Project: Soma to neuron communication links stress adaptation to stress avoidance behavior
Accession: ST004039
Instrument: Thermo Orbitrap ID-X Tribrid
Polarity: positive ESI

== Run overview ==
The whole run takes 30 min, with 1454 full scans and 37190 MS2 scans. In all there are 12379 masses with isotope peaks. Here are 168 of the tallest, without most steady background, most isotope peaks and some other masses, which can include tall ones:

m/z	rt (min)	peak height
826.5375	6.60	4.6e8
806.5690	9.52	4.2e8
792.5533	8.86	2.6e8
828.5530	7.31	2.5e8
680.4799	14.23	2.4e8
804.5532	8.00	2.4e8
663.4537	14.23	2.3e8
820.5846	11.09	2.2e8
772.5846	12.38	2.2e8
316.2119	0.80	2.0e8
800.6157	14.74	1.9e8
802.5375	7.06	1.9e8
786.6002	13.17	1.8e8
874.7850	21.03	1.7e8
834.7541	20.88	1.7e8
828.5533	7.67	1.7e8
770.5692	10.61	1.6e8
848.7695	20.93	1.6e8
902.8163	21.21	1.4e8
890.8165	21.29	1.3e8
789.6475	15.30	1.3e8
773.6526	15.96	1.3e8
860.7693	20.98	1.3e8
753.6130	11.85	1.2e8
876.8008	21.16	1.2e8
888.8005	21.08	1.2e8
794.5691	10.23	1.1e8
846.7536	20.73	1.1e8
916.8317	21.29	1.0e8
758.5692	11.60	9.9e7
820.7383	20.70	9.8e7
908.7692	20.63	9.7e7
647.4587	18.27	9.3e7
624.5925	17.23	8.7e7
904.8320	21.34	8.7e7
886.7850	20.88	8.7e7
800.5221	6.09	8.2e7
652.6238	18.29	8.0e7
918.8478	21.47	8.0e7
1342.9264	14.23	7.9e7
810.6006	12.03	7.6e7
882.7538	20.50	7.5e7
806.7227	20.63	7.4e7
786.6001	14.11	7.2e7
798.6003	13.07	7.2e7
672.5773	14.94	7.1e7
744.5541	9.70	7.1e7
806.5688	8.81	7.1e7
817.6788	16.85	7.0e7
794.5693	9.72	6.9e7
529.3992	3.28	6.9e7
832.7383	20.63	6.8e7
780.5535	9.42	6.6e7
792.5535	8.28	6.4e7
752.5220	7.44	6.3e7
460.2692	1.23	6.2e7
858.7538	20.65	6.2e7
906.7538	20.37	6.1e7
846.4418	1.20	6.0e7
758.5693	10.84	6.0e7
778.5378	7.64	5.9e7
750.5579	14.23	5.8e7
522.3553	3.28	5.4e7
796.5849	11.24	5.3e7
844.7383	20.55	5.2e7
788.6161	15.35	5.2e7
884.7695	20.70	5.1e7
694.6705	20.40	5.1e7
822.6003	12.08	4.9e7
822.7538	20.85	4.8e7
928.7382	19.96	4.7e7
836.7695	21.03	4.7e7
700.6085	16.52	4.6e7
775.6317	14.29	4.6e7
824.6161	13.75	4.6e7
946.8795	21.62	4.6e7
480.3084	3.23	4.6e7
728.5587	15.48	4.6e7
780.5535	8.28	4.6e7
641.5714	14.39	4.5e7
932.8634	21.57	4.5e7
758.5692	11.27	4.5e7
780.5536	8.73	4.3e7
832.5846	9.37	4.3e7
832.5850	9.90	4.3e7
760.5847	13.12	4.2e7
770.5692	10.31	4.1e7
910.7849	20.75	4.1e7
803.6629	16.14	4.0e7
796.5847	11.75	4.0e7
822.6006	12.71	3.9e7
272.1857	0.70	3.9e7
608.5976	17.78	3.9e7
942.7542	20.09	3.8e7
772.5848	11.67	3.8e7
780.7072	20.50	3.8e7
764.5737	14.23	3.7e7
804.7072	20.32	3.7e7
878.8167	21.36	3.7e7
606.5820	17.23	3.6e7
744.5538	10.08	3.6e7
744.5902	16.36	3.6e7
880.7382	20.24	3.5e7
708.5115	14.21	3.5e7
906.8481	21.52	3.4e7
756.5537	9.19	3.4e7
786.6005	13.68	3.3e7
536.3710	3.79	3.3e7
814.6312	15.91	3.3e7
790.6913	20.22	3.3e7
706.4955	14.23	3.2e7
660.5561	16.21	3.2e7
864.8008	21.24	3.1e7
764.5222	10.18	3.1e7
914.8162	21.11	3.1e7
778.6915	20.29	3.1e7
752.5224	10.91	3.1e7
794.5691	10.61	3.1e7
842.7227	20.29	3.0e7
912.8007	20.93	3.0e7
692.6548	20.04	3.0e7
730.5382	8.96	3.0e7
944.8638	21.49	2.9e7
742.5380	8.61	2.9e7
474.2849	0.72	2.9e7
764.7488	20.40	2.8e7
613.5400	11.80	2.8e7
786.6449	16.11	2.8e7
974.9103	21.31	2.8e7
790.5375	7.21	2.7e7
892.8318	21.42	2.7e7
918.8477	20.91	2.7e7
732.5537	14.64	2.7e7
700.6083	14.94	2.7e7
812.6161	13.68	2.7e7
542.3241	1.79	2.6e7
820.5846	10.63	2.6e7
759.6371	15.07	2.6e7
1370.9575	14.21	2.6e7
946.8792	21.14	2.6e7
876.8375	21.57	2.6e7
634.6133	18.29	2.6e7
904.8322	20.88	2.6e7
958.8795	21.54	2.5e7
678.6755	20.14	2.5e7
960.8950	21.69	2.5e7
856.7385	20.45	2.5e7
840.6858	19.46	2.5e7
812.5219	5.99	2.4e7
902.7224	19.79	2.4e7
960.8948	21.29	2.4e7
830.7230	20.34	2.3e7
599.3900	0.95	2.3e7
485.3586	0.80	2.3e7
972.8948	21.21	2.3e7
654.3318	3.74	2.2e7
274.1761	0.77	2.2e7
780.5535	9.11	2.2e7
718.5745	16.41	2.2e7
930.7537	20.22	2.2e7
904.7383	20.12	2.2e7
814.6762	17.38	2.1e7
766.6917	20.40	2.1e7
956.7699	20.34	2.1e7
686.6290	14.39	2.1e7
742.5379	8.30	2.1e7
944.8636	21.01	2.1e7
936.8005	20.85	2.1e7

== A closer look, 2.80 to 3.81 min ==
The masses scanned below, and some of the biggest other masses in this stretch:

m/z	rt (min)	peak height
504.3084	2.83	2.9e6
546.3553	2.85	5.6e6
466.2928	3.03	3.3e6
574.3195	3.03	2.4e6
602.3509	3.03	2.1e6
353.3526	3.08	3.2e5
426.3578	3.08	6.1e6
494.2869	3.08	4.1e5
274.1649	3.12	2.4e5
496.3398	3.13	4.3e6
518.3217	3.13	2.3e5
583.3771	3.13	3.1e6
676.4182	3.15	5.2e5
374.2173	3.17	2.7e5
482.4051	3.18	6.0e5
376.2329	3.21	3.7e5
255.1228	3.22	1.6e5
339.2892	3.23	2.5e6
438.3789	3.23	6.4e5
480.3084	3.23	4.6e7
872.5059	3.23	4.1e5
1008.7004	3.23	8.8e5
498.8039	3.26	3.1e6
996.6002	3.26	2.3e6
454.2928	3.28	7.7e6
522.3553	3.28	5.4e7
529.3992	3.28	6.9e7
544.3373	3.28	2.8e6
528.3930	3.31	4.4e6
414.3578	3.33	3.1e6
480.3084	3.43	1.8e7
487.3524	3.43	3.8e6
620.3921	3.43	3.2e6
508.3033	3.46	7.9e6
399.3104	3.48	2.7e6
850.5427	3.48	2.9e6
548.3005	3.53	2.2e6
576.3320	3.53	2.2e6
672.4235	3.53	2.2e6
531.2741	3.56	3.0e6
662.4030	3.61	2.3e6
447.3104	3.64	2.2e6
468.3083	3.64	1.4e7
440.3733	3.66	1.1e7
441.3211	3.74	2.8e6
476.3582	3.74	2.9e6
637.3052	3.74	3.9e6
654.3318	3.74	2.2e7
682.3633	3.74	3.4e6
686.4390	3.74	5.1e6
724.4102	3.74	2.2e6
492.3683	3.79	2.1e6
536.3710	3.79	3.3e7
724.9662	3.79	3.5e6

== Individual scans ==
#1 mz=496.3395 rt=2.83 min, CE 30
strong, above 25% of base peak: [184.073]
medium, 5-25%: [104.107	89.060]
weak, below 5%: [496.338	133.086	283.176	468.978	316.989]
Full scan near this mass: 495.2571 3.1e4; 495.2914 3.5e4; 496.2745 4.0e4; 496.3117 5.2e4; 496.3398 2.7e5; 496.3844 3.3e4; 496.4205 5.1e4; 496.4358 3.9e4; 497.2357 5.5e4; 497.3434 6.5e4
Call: Level 3: LPC 16:0 | C24H50NO7P | [M+H]+.
Peaks: m/z 496.338 C24H51NO7P+ (precursor); m/z 184.073 C5H15NO4P+; m/z 104.107 C5H14NO+

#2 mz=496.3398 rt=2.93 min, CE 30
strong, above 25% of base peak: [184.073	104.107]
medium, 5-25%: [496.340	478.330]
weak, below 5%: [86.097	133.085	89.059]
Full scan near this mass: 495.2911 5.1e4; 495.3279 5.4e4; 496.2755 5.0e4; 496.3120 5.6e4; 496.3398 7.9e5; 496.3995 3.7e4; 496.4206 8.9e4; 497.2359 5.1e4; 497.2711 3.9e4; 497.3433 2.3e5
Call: Fragments are those of a lysophosphatidylcholine. Mass fits LPC 16:0, C24H50NO7P, as [M+H]+.
Peaks: m/z 496.340 C24H51NO7P+ (precursor); m/z 184.073 C5H15NO4P+; m/z 104.107 C5H14NO+

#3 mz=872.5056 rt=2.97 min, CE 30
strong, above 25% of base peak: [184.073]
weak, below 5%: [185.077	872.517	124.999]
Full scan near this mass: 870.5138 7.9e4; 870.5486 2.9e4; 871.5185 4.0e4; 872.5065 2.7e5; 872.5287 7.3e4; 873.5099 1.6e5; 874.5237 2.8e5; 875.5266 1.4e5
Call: Best ion formula, uncertain: C46H76NNaO11P+. Another ion of the same compound would help confirm this.

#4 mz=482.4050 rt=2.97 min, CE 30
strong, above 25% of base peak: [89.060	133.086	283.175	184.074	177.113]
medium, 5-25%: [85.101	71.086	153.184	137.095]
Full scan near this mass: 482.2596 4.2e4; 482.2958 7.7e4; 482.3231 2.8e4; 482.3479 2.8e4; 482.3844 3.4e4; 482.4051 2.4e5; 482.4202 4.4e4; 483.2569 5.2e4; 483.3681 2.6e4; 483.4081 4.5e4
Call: Small ions: 133.086 C6H13O3+, 89.060 C4H9O2+, 85.101 C6H13+, 71.086 C5H11+. Often a marker: 133.086 (polyethylene glycol unit), 89.060 (polyethylene glycol unit); isomers are possible. The spectrum may be mixed.

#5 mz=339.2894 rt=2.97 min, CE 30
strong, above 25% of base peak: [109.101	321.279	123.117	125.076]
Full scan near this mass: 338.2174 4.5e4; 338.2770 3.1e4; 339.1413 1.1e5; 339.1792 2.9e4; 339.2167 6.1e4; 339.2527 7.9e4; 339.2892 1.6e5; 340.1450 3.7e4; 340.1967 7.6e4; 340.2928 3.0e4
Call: Ion formula C21H39O3+; adduct and structure open.
Peaks: m/z 123.117 C9H15+; m/z 109.101 C8H13+
Structure candidates, most likely first: COC(=O)CC(C)CCC1C(C)(O)CCC2C(C)(C)CCCC21C as [M+H]+: 9%; COC(=O)CC(C)CCC1(C)C(C)CCC2(C)C1CCCC2(C)O as [M+H]+: 4%; 4,6,10-triethyl-3,6-dihydroxy-8-methyltetradec-7-enoic acid, CCCCC(CC)CC(C)=CC(O)(CC)CC(CC)C(O)CC(=O)O as [M+H-H2O]+: 4%; not listed: 83%

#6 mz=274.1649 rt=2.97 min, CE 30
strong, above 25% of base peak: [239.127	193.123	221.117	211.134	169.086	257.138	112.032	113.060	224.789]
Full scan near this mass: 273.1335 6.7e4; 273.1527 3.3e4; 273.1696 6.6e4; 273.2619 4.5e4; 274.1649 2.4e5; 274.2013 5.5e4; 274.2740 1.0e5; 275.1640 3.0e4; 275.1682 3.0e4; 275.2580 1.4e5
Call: Likely formula C13H20O5 ([M+NH4]+, ion C13H24NO5+).
Peaks: m/z 257.138 C13H21O5+ loss of NH3; m/z 239.127 C13H19O4+ loss of H2O + NH3; m/z 221.117 C13H17O3+ loss of 2 H2O + NH3; m/z 169.086 C9H13O3+; m/z 113.060 C6H9O2+

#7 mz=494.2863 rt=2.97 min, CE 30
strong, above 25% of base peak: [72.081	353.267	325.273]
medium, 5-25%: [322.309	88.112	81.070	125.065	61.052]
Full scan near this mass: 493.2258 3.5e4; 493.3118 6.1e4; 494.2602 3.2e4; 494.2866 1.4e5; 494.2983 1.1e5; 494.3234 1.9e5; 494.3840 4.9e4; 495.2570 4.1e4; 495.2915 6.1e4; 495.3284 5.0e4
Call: Precursor loses C2H8NO4P to 353.267. Small ions: 88.112 C5H14N+, 81.070 C6H9+, 72.081 C4H10N+. Candidate ion formulas, none certain: C25H40N3O7+ 0.25. The spectrum may be mixed.

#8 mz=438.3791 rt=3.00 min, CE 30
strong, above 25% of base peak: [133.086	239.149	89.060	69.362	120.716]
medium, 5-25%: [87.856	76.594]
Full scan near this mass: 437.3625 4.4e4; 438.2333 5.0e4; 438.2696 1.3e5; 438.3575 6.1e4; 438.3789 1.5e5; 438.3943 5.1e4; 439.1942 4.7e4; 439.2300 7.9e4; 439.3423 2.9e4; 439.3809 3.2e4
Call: Likely formula C23H48O6 ([M+NH4]+, ion C23H52NO6+). The spectrum may be mixed.
Peaks: m/z 239.149 C10H23O6+
Structure candidates for C23H48O6 [M+NH4]+, most likely first: 2-[2-[2-[2-(2-tridecoxyethoxy)ethoxy]ethoxy]ethoxy]ethanol, CCCCCCCCCCCCCOCCOCCOCCOCCOCCO: 15%; CCCCCCCCCCCC(C)OCCOCCOCCOCCOCCO (in silico): 5%; not listed: 80%

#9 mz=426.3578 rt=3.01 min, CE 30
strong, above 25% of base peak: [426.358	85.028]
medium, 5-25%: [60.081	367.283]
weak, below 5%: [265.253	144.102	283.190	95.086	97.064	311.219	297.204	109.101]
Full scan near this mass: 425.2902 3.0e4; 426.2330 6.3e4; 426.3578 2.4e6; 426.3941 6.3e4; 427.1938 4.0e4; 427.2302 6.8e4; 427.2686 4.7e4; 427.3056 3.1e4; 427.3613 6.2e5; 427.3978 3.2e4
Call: Ion formula C25H48NO4+; adduct and structure open.
Peaks: m/z 426.358 C25H48NO4+ (precursor); m/z 367.283 C22H39O4+ loss of C3H9N; m/z 85.028 C4H5O2+; m/z 60.081 C3H10N+

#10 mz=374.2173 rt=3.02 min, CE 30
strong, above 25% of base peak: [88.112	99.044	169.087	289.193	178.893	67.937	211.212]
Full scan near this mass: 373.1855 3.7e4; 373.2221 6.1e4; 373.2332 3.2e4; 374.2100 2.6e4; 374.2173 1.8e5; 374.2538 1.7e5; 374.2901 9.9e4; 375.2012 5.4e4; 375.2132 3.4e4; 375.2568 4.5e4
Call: Best ion formula, uncertain: C18H32NO7+. A better scan would help confirm this. The spectrum may be mixed.

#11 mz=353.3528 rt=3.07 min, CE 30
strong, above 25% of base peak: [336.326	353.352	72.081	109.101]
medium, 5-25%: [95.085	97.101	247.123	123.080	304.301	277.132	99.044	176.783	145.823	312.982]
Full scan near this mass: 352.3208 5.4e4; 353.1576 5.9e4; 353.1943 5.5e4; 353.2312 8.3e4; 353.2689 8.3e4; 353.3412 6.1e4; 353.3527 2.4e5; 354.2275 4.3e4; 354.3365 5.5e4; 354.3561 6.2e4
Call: Likely formula C22H44N2O ([M+H]+, ion C22H45N2O+). The spectrum may be mixed.
Peaks: m/z 353.352 C22H45N2O+ (precursor); m/z 336.326 C22H42NO+ loss of NH3; m/z 123.080 C8H11O+; m/z 109.101 C8H13+; m/z 97.101 C7H13+; m/z 95.085 C7H11+; m/z 72.081 C4H10N+

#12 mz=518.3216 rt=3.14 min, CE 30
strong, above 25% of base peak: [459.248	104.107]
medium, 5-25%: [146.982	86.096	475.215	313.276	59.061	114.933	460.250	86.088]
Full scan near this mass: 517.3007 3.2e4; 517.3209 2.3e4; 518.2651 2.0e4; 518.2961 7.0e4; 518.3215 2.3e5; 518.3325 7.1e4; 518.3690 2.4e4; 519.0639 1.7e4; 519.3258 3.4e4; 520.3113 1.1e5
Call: This mass peaks at the same time as that of scan 1, and together they fit one molecule, C24H50NO7P, as [M+H]+ there and [M+Na]+ here. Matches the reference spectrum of LPC 16:0: C24H50NO7P, ion [M+Na]+. The spectrum gives chain length, not branching or attachment site.
Peaks: m/z 459.248 C21H41NaO7P+ loss of C3H9N; m/z 146.982 C2H5NaO4P+; m/z 104.107 C5H14NO+; m/z 86.096 C5H12N+

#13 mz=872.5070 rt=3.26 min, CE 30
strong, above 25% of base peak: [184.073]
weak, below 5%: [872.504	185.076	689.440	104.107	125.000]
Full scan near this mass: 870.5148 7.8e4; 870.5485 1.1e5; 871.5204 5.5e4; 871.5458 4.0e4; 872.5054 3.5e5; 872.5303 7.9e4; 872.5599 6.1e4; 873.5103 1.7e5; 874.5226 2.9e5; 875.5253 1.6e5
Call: Best ion formula, uncertain: C46H76NNaO11P+. Another ion of the same compound would help confirm this.

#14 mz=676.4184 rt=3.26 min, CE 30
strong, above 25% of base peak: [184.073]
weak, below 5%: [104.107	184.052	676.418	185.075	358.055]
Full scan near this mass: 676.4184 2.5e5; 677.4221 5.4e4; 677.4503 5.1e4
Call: Likely the lipid PC 26:3;O2 (C34H62NO10P, [M+H]+).
Peaks: m/z 676.418 C34H63NO10P+ (precursor); m/z 184.073 C5H15NO4P+; m/z 104.107 C5H14NO+

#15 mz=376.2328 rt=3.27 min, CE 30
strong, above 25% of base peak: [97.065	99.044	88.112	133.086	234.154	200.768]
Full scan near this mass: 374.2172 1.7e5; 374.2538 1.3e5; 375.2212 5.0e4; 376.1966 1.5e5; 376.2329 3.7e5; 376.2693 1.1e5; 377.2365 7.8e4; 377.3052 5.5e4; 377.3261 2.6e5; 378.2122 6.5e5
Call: Ion formula C18H34NO7+; adduct and structure open. A better scan would help confirm this.
Peaks: m/z 133.086 C6H13O3+; m/z 99.044 C5H7O2+; m/z 97.065 C6H9O+; m/z 88.112 C5H14N+

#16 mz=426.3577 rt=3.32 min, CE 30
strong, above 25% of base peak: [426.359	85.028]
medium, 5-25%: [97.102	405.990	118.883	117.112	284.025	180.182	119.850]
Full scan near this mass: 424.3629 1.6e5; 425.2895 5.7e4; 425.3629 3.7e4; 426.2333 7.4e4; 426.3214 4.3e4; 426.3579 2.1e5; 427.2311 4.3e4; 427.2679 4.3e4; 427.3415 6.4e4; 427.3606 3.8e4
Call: Best ion formula, uncertain: C25H48NO4+.

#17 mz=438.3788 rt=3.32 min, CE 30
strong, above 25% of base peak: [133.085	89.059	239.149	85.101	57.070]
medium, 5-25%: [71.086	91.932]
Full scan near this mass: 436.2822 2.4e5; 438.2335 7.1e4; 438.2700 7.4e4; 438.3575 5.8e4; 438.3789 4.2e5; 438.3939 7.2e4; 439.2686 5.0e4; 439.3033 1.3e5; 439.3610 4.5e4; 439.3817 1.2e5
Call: Likely formula C23H48O6 ([M+NH4]+, ion C23H52NO6+).
Peaks: m/z 239.149 C10H23O6+; m/z 85.101 C6H13+; m/z 71.086 C5H11+; m/z 57.070 C4H9+
Structure candidates for C23H48O6 [M+NH4]+, most likely first: 2-[2-[2-[2-(2-tridecoxyethoxy)ethoxy]ethoxy]ethoxy]ethanol, CCCCCCCCCCCCCOCCOCCOCCOCCOCCO: 13%; CCCCCCCCCCCC(C)OCCOCCOCCOCCOCCO (in silico): 8%; CCCCCCCC(CCCCC)OCCOCCOCCOCCOCCO: 3%; not listed: 76%

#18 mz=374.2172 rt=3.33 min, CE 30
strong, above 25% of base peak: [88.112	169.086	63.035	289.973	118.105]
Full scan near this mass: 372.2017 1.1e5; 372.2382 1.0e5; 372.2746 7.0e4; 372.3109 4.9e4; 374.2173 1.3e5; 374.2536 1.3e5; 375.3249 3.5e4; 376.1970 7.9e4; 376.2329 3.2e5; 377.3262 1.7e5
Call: Best ion formula, uncertain: C18H32NO7+. A better scan would help confirm this. Some main peaks are unassigned, so the spectrum may be mixed. The spectrum may be mixed.

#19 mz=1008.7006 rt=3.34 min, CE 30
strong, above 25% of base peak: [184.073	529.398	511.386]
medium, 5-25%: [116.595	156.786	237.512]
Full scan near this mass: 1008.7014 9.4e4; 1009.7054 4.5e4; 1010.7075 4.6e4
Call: Best ion formula, uncertain: C48H104N3O14P2+. Another ion of the same compound would help confirm this. Some main peaks are unassigned, so the spectrum may be mixed.

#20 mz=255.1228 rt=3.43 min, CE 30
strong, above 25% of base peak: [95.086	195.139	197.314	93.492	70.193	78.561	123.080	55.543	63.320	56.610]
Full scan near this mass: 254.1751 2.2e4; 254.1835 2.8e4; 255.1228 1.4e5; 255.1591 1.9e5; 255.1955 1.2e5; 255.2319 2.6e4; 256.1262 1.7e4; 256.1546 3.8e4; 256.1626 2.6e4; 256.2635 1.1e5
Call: Best ion formula, uncertain: C13H19O5+. A better scan would help confirm this. Some main peaks are unassigned, so the spectrum may be mixed. The spectrum may be mixed.

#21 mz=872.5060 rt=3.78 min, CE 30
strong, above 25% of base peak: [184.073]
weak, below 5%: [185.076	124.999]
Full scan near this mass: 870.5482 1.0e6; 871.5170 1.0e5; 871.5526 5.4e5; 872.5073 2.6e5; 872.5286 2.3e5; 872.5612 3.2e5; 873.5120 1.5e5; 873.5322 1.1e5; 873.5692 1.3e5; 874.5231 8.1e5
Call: Best ion formula, uncertain: C46H76NNaO11P+. Another ion of the same compound would help confirm this. The spectrum may be mixed.

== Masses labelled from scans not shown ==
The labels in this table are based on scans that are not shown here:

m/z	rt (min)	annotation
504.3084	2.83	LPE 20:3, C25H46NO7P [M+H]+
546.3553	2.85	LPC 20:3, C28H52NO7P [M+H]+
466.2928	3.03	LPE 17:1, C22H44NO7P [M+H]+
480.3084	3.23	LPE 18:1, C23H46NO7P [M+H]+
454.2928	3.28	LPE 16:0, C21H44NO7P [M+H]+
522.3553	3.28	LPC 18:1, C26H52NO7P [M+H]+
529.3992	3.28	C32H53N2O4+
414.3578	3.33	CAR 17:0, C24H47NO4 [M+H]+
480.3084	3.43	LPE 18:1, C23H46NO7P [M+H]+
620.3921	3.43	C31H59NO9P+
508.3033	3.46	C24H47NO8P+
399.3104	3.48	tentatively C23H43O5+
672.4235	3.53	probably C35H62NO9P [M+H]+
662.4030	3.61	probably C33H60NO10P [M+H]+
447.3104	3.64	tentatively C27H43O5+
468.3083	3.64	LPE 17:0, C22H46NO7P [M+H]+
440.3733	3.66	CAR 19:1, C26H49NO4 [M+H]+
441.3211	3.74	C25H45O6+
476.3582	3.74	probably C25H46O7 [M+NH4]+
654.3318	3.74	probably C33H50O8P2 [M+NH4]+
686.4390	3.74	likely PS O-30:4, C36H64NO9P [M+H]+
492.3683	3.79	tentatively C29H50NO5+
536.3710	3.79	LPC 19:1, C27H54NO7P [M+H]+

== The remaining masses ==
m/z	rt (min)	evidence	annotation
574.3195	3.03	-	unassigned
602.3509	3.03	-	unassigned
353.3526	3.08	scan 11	probably C22H44N2O [M+H]+ (the spectrum may be mixed)
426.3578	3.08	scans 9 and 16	C25H48NO4+
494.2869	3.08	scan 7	unassigned
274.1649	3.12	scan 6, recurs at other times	probably C13H20O5 [M+NH4]+ (perhaps background, or a peak's tail)
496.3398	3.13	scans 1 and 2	LPC 16:0, C24H50NO7P [M+H]+
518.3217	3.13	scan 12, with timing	probably [M+Na]+ of the molecule that gives 496.3398 (LPC 16:0)
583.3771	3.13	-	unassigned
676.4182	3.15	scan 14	likely PC 26:3;O2, C34H62NO10P [M+H]+
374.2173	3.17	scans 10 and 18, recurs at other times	tentatively C18H32NO7+ (the spectrum may be mixed) (perhaps background, or a peak's tail)
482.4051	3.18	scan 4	unassigned
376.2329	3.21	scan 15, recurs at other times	probably C18H34NO7+ (perhaps background, or a peak's tail)
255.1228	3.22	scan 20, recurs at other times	tentatively C13H19O5+ (the spectrum may be mixed) (perhaps background, or a peak's tail)
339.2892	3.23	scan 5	C21H39O3+
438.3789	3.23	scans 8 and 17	probably C23H48O6 [M+NH4]+ (the spectrum may be mixed)
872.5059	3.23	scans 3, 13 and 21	tentatively C46H76NNaO11P+
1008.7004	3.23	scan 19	tentatively C48H104N3O14P2+ (the spectrum may be mixed)
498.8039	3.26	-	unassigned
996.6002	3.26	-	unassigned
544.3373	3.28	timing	probably [M+Na]+ of the molecule that gives 522.3553 (LPC 18:1)
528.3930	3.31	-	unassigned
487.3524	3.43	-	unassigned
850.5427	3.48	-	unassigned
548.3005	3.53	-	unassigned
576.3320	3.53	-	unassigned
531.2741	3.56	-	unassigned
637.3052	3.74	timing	probably [M+H]+ of the molecule that gives 654.3318 (C33H50O8P2)
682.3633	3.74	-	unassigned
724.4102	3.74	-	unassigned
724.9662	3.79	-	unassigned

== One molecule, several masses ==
- At 3.13 min, 2 masses probably come from one molecule, LPC 16:0 (C24H50NO7P): 496.3398 [M+H]+ and 518.3217 [M+Na]+.
- At 3.28 min, 2 masses probably come from one molecule, LPC 18:1 (C26H52NO7P): 522.3553 [M+H]+ and 544.3373 [M+Na]+.
- At 3.74 min, 2 masses probably come from one molecule, C33H50O8P2: 654.3318 [M+NH4]+ and 637.3052 [M+H]+.